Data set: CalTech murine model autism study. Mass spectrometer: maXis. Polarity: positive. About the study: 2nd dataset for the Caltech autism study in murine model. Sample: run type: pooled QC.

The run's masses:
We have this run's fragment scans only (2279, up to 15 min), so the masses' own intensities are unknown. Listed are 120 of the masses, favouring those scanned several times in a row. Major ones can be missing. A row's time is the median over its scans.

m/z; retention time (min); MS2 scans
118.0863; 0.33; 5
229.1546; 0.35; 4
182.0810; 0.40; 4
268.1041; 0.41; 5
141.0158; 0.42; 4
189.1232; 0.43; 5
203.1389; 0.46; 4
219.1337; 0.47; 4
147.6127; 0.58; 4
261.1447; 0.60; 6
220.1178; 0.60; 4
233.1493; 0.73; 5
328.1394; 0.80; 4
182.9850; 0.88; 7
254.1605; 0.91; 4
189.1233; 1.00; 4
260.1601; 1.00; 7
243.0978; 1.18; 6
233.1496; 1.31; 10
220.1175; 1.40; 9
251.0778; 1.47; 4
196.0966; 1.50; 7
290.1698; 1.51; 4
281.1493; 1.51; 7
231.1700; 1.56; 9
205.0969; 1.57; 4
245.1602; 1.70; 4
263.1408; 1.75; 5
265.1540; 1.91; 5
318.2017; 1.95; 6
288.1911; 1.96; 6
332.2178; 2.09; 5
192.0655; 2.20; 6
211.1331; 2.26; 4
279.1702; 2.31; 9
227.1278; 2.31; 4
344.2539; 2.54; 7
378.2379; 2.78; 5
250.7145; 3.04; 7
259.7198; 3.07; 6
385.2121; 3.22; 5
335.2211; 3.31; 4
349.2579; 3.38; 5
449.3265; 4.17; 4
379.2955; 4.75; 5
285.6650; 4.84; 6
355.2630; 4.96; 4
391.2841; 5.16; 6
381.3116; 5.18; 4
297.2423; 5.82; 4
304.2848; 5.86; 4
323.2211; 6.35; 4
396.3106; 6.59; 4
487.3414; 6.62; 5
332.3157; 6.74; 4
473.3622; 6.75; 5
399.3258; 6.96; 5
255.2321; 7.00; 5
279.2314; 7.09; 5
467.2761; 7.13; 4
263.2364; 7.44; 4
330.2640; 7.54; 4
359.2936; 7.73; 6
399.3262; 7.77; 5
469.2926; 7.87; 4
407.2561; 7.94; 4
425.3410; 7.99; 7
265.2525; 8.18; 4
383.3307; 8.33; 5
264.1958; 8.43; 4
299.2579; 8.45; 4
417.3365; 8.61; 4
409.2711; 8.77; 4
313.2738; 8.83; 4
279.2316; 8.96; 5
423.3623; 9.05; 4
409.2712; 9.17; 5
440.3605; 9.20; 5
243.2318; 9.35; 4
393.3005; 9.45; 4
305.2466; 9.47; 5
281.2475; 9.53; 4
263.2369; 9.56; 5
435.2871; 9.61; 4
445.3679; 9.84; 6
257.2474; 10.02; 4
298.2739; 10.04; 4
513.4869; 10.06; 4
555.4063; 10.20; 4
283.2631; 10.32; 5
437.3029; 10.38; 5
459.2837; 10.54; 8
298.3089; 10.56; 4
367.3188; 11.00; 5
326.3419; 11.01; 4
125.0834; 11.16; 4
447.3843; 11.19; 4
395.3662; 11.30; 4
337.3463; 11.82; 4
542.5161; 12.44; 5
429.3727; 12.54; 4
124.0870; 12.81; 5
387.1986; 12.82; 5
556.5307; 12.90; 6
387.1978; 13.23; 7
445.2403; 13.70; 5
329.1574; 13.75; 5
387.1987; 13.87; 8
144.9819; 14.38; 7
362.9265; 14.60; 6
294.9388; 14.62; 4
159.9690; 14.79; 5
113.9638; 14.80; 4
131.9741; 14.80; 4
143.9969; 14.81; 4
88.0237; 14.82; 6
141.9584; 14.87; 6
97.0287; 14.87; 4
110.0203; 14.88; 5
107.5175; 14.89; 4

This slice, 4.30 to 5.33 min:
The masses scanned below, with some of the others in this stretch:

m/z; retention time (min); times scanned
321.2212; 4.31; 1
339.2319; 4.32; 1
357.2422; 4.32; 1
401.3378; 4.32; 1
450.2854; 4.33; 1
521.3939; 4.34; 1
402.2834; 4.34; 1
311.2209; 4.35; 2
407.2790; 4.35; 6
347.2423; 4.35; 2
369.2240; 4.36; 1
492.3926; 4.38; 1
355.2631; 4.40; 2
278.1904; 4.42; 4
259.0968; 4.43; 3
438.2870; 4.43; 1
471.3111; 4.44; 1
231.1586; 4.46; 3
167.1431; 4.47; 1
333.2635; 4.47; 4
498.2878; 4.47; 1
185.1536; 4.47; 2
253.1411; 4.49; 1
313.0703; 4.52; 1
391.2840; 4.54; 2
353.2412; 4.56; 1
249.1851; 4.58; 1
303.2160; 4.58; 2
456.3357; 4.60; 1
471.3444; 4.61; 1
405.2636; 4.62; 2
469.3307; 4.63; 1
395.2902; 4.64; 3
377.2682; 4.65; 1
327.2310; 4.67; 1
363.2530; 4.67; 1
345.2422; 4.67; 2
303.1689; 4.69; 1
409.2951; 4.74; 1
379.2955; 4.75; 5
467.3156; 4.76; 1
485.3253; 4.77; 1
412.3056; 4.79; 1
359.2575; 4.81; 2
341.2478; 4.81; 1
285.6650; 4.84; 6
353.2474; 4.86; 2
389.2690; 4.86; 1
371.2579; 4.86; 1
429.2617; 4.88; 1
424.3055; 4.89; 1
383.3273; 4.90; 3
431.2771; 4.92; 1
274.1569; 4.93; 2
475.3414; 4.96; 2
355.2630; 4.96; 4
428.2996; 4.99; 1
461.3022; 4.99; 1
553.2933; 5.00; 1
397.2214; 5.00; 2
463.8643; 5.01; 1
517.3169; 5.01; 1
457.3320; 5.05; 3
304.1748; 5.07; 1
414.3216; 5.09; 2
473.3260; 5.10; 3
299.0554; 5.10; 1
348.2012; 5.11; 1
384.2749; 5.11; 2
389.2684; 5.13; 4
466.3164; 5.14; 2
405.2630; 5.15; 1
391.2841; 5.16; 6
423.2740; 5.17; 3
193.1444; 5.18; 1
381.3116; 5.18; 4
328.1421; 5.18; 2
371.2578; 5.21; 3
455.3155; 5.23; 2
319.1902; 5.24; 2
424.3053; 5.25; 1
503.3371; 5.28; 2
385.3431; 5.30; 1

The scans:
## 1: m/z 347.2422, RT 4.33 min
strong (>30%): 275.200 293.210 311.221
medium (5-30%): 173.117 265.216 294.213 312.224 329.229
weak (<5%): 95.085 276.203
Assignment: Ion C18H35O6+, likely [M+H]+ of C18H34O6; structure open. Confidence 0.99.
Peak formulas, by exact mass:
95.085 C7H11+
173.117 C9H17O3+
265.216 C17H29O2+
275.200 C18H27O2+
293.210 C18H29O3+ (3 H2O lost)
311.221 C18H31O4+ (2 H2O lost)
Ranked candidates for C18H34O6 [M+H]+:
Phloionic acid, O=C(O)CCCCCCCC(O)C(O)CCCCCCCC(=O)O (0.46)
13-(2,3-dihydroxycyclopentyl)-6,7-dihydroxytridecanoic acid, O=C(O)CCCCC(O)C(O)CCCCCCC1CCC(O)C1O (0.03)
something else (0.51)

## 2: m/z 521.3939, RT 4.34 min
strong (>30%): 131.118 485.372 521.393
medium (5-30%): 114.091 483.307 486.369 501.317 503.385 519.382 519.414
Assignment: Ion C30H53N2O5+, likely [M+H]+ of C30H52N2O5; structure open. Confidence 0.94.
Peak formulas, by exact mass:
114.091 C6H12NO+
131.118 C6H15N2O+
485.372 C30H49N2O3+ (2 H2O lost)
503.385 C30H51N2O4+ (H2O lost)
521.393 C30H53N2O5+ (precursor)

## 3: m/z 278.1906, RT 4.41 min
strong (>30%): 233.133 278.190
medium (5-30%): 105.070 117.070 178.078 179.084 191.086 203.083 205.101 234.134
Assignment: Composition C20H24N+; not identified further. Confidence 1.00. Likely class: Dibenzocycloheptenes.
Peak formulas, by exact mass:
105.070 C8H9+
117.070 C9H9+
178.078 C14H10+•
191.086 C15H11+ (C5H13N lost)
205.101 C16H13+ (C4H11N lost)
233.133 C18H17+ (C2H7N lost)
278.190 C20H24N+ (precursor)

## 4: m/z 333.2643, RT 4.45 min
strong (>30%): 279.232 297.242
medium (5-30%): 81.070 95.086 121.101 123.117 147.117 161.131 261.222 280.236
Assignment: Ion C18H37O5+, likely [M+H]+ of C18H36O5; structure open. Confidence 0.96. Likely class: Fatty Acyls.
Peak formulas, by exact mass:
81.070 C6H9+
95.086 C7H11+
121.101 C9H13+
123.117 C9H15+
147.117 C11H15+
261.222 C18H29O+
279.232 C18H31O2+ (3 H2O lost)
297.242 C18H33O3+ (2 H2O lost)

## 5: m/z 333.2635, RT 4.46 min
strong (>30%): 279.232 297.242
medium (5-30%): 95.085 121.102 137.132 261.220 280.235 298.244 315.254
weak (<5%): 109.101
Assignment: Ion C18H37O5+, likely [M+H]+ of C18H36O5; structure open. Confidence 0.99.
Peak formulas, by exact mass:
95.085 C7H11+
109.101 C8H13+
121.102 C9H13+
137.132 C10H17+
279.232 C18H31O2+ (3 H2O lost)
297.242 C18H33O3+ (2 H2O lost)
315.254 C18H35O4+ (H2O lost)

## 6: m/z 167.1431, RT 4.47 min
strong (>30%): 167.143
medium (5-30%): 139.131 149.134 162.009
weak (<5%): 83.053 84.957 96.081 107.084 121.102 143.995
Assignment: Tentative composition C11H19O+.

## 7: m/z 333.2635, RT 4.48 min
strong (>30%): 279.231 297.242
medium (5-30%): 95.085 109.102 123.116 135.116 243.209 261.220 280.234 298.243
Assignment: Ion C18H37O5+, likely [M+H]+ of C18H36O5; structure open. Confidence 0.99. Likely class: Fatty Acyls.
Peak formulas, by exact mass:
95.085 C7H11+
109.102 C8H13+
135.116 C10H15+
279.231 C18H31O2+ (3 H2O lost)
297.242 C18H33O3+ (2 H2O lost)

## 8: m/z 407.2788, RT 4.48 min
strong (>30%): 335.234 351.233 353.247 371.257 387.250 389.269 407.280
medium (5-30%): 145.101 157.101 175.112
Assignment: Composition C24H39O5+; not identified further. Confidence 1.00. Likely class: Steroids and steroid derivatives.
Peak formulas, by exact mass:
145.101 C11H13+
157.101 C12H13+
175.112 C12H15O+
353.247 C24H33O2+ (3 H2O lost)
371.257 C24H35O3+ (2 H2O lost)
389.269 C24H37O4+ (H2O lost)
407.280 C24H39O5+ (precursor)

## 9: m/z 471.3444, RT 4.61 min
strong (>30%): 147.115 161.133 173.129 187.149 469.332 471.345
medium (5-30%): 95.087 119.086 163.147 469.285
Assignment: Composition C30H47O4+; not identified further. A better scan would help confirm this.

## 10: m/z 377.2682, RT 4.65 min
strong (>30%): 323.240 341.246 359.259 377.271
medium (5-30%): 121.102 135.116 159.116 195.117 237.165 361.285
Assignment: Composition C23H37O4+; not identified further. Confidence 0.99. Likely class: Steroids and steroid derivatives.
Peak formulas, by exact mass:
121.102 C9H13+
195.117 C15H15+
341.246 C23H33O2+ (2 H2O lost)
359.259 C23H35O3+ (H2O lost)
377.271 C23H37O4+ (precursor)
Ranked candidates for C23H36O4 [M+H]+:
CC(CCC(=O)O)C1CCC2C3CCC4CC(O)CCC4(C)C3CC(=O)C12 (0.04)
CC(=O)C1C(CC(=O)O)CC2C3CCC4CC(O)CCC4(C)C3CCC21C (0.04)
CC(CC(=O)O)C1CCC2C3C=CC4CC(O)CCC4(C)C3CC(O)C12C (0.03)
something else (0.89)

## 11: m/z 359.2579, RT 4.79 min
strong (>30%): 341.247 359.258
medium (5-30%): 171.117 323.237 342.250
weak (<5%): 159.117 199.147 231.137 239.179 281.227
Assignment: Composition C23H35O3+; not identified further. Confidence 1.00. Likely class: Steroids and steroid derivatives.
Peak formulas, by exact mass:
171.117 C13H15+
231.137 C15H19O2+
281.227 C21H29+ (C2H6O3 lost)
323.237 C23H31O+ (2 H2O lost)
341.247 C23H33O2+ (H2O lost)
359.258 C23H35O3+ (precursor)

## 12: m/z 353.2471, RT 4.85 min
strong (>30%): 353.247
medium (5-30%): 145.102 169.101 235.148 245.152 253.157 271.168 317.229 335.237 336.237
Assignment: Composition C24H33O2+; not identified further. Confidence 1.00. Likely class: Steroids and steroid derivatives. Possibly formed in the source.
Peak formulas, by exact mass:
169.101 C13H13+
235.148 C18H19+
271.168 C18H23O2+ (C6H10 lost)
335.237 C24H31O+ (H2O lost)
353.247 C24H33O2+ (precursor)

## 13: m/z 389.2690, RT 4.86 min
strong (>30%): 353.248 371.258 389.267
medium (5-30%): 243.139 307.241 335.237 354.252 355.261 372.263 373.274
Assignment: Composition C24H37O4+; not identified further. Confidence 1.00. Likely class: Steroids and steroid derivatives.
Peak formulas, by exact mass:
243.139 C16H19O2+
307.241 C23H31+
335.237 C24H31O+ (3 H2O lost)
353.248 C24H33O2+ (2 H2O lost)
371.258 C24H35O3+ (H2O lost)
389.267 C24H37O4+ (precursor)

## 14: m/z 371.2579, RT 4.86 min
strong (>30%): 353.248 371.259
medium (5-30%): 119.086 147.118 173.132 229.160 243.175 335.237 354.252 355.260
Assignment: Composition C24H35O3+; not identified further. Confidence 1.00.
Peak formulas, by exact mass:
119.086 C9H11+
173.132 C13H17+
229.160 C16H21O+
243.175 C17H23O+
335.237 C24H31O+ (2 H2O lost)
353.248 C24H33O2+ (H2O lost)
371.259 C24H35O3+ (precursor)

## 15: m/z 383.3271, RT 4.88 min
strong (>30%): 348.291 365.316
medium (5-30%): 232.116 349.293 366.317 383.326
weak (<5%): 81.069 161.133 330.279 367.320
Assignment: Ion C22H43N2O3+, likely [M+H]+ of C22H42N2O3; structure open. Confidence 0.96.
Peak formulas, by exact mass:
348.291 C22H38NO2+ (H2O + NH3 lost)
365.316 C22H41N2O2+ (H2O lost)
383.326 C22H43N2O3+ (precursor)

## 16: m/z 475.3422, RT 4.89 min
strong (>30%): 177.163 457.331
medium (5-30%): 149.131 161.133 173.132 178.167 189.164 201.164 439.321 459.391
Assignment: Ion C29H47O5+, likely [M+H]+ of C29H46O5; structure open. Confidence 0.90.
Peak formulas, by exact mass:
161.133 C12H17+
173.132 C13H17+
177.163 C13H21+
189.164 C14H21+
201.164 C15H21+
439.321 C29H43O3+ (2 H2O lost)
457.331 C29H45O4+ (H2O lost)

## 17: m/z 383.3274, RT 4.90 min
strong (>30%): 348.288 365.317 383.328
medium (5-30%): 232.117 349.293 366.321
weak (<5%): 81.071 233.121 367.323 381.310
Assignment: Ion C22H43N2O3+, likely [M+H]+ of C22H42N2O3; structure open. Confidence 0.92.
Peak formulas, by exact mass:
348.288 C22H38NO2+ (H2O + NH3 lost)
365.317 C22H41N2O2+ (H2O lost)
383.328 C22H43N2O3+ (precursor)

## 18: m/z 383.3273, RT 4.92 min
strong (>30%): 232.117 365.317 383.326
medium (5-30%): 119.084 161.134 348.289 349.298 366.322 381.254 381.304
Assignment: Tentative composition C22H43N2O3+.

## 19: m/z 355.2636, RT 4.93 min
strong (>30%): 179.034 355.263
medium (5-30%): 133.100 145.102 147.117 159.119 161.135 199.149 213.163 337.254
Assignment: Composition C24H35O2+; not identified further.

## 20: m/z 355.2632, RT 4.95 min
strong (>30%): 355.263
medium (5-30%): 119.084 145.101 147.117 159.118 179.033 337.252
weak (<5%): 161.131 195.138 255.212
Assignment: Composition C24H35O2+; not identified further.

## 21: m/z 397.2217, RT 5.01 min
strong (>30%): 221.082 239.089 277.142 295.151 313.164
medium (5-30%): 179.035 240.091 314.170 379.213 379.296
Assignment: Tentative composition C21H33O7+. A better scan would help confirm this.

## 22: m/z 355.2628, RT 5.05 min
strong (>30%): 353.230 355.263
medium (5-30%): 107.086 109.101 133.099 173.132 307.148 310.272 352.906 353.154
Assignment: Tentative composition C24H35O2+. Much of the strong signal is not assigned to this ion.

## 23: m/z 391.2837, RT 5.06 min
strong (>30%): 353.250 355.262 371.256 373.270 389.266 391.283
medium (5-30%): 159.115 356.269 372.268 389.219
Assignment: Composition C24H39O4+; not identified further. A better scan would help confirm this.

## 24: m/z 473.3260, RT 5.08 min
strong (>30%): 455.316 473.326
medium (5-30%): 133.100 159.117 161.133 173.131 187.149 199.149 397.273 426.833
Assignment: Composition C29H45O5+; not identified further. Confidence 1.00.
Peak formulas, by exact mass:
159.117 C12H15+
161.133 C12H17+
187.149 C14H19+
199.149 C15H19+
397.273 C26H37O3+ (C3H8O2 lost)
455.316 C29H43O4+ (H2O lost)
473.326 C29H45O5+ (precursor)

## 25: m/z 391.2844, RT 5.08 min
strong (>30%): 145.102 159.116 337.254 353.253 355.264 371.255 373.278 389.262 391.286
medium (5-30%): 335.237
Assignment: Composition C24H39O4+; not identified further. A better scan would help confirm this.

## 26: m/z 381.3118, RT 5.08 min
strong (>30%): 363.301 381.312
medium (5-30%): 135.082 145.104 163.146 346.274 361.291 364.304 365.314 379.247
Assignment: Tentative composition C22H41N2O3+. Confidence 0.58.
Peak formulas, by exact mass:
346.274 C22H36NO2+ (H2O + NH3 lost)
363.301 C22H39N2O2+ (H2O lost)
381.312 C22H41N2O3+ (precursor)

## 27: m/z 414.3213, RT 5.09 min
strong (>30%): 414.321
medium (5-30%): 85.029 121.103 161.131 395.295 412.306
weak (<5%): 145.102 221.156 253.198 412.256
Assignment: Tentative composition C23H44NO5+. A better scan would help confirm this.

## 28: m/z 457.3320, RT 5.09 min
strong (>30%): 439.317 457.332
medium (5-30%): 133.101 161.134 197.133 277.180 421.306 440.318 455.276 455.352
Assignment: Tentative composition C29H45O4+.

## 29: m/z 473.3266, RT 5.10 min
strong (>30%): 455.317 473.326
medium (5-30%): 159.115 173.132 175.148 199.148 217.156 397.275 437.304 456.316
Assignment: Composition C29H45O5+; not identified further. Confidence 1.00.
Peak formulas, by exact mass:
173.132 C13H17+
175.148 C13H19+
199.148 C15H19+
397.275 C26H37O3+ (C3H8O2 lost)
437.304 C29H41O3+ (2 H2O lost)
455.317 C29H43O4+ (H2O lost)
473.326 C29H45O5+ (precursor)

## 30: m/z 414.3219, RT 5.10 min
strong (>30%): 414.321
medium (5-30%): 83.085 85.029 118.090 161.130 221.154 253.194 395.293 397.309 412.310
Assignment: acylcarnitine; CAR 16:1;O; C23H43NO5; [M+H]+.
Peak formulas, by exact mass:
83.085 C6H11+
85.029 C4H5O2+
221.154 C14H21O2+
414.321 C23H44NO5+ (precursor)

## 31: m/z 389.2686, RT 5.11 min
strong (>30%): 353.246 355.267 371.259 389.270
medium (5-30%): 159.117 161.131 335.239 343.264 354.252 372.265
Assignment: Composition C24H37O4+; not identified further. Confidence 1.00. Likely class: Steroids and steroid derivatives.
Peak formulas, by exact mass:
159.117 C12H15+
335.239 C24H31O+ (3 H2O lost)
343.264 C23H35O2+ (CH2O2 lost)
353.246 C24H33O2+ (2 H2O lost)
371.259 C24H35O3+ (H2O lost)
389.270 C24H37O4+ (precursor)

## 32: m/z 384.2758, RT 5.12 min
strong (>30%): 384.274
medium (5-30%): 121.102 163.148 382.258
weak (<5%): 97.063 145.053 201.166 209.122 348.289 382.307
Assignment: Tentative composition C21H38NO5+. A better scan would help confirm this.

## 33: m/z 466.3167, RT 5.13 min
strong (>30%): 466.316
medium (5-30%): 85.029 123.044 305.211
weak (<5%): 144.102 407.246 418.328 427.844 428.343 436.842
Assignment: Composition C26H44NO6+; not identified further. Confidence 0.93.
Peak formulas, by exact mass:
85.029 C4H5O2+
123.044 C7H7O2+
144.102 C7H14NO2+
305.211 C19H29O3+
466.316 C26H44NO6+ (precursor)

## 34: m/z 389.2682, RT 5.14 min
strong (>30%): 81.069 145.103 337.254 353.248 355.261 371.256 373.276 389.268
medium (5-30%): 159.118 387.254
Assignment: Composition C24H37O4+; not identified further.

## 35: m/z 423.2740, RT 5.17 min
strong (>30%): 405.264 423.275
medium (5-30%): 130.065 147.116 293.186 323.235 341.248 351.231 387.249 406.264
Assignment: Ion C24H39O6+, likely [M+H]+ of C24H38O6; structure open. Confidence 0.70.
Peak formulas, by exact mass:
147.116 C11H15+
323.235 C23H31O+
341.248 C23H33O2+
351.231 C24H31O2+
405.264 C24H37O5+ (H2O lost)
423.275 C24H39O6+ (precursor)

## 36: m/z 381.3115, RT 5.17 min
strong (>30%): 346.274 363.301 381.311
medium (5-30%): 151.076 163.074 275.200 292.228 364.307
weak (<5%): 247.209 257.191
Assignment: Tentative composition C22H41N2O3+. Confidence 0.82.
Peak formulas, by exact mass:
151.076 C9H11O2+
163.074 C10H11O2+
292.228 C18H30NO2+ (C4H11NO lost)
346.274 C22H36NO2+ (H2O + NH3 lost)
363.301 C22H39N2O2+ (H2O lost)
381.311 C22H41N2O3+ (precursor)

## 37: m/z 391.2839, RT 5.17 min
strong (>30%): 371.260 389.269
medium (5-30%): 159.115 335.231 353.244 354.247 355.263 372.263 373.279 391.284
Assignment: Composition C24H39O4+; not identified further.

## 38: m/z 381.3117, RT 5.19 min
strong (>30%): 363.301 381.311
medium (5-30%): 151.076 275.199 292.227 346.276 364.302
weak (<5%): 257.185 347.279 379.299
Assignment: Tentative composition C22H41N2O3+. Confidence 0.82.
Peak formulas, by exact mass:
151.076 C9H11O2+
257.185 C13H25N2O3+
292.227 C18H30NO2+ (C4H11NO lost)
346.276 C22H36NO2+ (H2O + NH3 lost)
363.301 C22H39N2O2+ (H2O lost)
381.311 C22H41N2O3+ (precursor)

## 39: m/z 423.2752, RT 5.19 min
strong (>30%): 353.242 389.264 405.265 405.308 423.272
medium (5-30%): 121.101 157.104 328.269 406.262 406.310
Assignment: Tentative composition C24H39O6+. A better scan would help confirm this.

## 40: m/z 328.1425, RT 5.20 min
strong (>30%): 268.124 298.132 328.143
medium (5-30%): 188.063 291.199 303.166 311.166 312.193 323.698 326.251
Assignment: Losses from the precursor: CH2O to 298.132. No formula scored well. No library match.

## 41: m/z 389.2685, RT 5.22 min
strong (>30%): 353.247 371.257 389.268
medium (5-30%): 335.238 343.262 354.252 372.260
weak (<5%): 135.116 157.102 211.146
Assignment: Composition C24H37O4+; not identified further. Confidence 1.00. Likely class: Steroids and steroid derivatives.
Peak formulas, by exact mass:
135.116 C10H15+
157.102 C12H13+
335.238 C24H31O+ (3 H2O lost)
343.262 C23H35O2+ (CH2O2 lost)
353.247 C24H33O2+ (2 H2O lost)
371.257 C24H35O3+ (H2O lost)
389.268 C24H37O4+ (precursor)

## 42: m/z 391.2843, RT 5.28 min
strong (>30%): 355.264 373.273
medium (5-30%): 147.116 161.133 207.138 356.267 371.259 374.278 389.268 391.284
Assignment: Composition C24H39O4+; not identified further. Confidence 1.00. Likely class: Steroids and steroid derivatives.
Peak formulas, by exact mass:
147.116 C11H15+
161.133 C12H17+
207.138 C13H19O2+
355.264 C24H35O2+ (2 H2O lost)
373.273 C24H37O3+ (H2O lost)
391.284 C24H39O4+ (precursor)

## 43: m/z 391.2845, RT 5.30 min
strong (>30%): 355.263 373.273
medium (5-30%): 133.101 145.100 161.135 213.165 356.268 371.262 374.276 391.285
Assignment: Composition C24H39O4+; not identified further. Confidence 1.00. Likely class: Steroids and steroid derivatives.
Peak formulas, by exact mass:
133.101 C10H13+
145.100 C11H13+
213.165 C16H21+
355.263 C24H35O2+ (2 H2O lost)
373.273 C24H37O3+ (H2O lost)
391.285 C24H39O4+ (precursor)

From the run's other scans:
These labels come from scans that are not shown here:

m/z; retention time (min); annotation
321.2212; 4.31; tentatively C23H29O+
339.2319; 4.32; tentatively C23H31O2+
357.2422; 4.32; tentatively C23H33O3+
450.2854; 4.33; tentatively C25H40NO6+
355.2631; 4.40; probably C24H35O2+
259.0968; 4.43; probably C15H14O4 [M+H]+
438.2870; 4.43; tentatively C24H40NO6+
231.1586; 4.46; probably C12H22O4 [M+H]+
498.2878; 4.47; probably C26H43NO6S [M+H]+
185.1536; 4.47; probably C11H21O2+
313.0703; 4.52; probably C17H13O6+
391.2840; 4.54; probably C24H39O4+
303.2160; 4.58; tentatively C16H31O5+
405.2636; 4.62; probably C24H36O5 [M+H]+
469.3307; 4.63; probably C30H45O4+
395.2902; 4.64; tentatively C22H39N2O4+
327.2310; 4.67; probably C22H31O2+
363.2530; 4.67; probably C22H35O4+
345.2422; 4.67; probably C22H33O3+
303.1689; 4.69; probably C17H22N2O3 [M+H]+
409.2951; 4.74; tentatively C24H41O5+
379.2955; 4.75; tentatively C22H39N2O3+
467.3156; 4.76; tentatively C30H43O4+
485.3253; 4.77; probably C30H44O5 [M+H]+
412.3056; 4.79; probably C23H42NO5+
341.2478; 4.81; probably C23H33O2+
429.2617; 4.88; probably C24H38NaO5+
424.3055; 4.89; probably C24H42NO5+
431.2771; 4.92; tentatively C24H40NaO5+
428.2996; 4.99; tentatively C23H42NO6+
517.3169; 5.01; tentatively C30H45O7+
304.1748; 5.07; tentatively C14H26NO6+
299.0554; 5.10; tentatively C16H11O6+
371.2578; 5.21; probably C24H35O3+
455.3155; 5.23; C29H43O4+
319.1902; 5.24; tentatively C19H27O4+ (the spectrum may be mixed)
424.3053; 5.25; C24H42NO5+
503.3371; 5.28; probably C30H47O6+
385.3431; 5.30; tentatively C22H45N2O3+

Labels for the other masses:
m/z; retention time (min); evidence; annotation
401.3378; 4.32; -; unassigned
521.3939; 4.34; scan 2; probably C30H52N2O5 [M+H]+
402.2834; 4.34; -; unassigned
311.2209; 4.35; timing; probably [M+H-2H2O]+ of the molecule that gives 347.2423 (C18H34O6)
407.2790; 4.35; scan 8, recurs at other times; C24H39O5+ (perhaps background, or a peak's tail)
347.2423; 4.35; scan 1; probably C18H34O6 [M+H]+
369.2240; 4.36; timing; probably [M+Na]+ of the molecule that gives 347.2423 (C18H34O6)
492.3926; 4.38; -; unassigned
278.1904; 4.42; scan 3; C20H24N+
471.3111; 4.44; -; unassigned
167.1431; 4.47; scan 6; tentatively C11H19O+
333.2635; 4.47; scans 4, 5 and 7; probably C18H36O5 [M+H]+
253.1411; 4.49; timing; probably [M+Na]+ of the molecule that gives 231.1586 (C12H22O4)
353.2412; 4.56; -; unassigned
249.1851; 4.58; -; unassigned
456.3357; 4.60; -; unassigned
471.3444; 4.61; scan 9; probably C30H47O4+
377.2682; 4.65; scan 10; C23H37O4+
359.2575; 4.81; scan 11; C23H35O3+
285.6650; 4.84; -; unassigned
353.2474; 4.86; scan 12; C24H33O2+
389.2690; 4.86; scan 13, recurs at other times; C24H37O4+ (perhaps background, or a peak's tail)
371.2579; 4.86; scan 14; C24H35O3+
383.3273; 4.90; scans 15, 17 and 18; probably C22H42N2O3 [M+H]+
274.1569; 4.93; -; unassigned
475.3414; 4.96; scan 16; probably C29H46O5 [M+H]+
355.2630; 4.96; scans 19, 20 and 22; probably C24H35O2+
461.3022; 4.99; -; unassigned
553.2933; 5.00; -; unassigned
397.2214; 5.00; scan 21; tentatively C21H33O7+
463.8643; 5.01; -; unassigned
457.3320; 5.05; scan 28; tentatively C29H45O4+
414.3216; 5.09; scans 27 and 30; CAR 16:1;O, C23H43NO5 [M+H]+
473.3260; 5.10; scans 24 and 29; C29H45O5+
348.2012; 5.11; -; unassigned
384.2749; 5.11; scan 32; tentatively C21H38NO5+
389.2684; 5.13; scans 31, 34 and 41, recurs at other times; C24H37O4+ (perhaps background, or a peak's tail)
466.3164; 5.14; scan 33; C26H44NO6+
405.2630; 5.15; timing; probably [M+H-H2O]+ of the molecule that gives 423.2740 (C24H38O6)
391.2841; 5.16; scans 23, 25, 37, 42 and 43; probably C24H39O4+
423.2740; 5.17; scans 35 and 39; probably C24H38O6 [M+H]+
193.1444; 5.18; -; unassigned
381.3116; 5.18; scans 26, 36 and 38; tentatively C22H41N2O3+
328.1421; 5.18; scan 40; unassigned

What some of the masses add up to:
- At 4.35 min, 3 masses probably come from one molecule, C18H34O6: 347.2423 [M+H]+, 369.2240 [M+Na]+ and 311.2209 [M+H-2H2O]+.
- At 4.46 min, 2 masses probably come from one molecule, C12H22O4: 231.1586 [M+H]+ and 253.1411 [M+Na]+.
- At 5.17 min, 2 masses probably come from one molecule, C24H38O6: 423.2740 [M+H]+ and 405.2630 [M+H-H2O]+.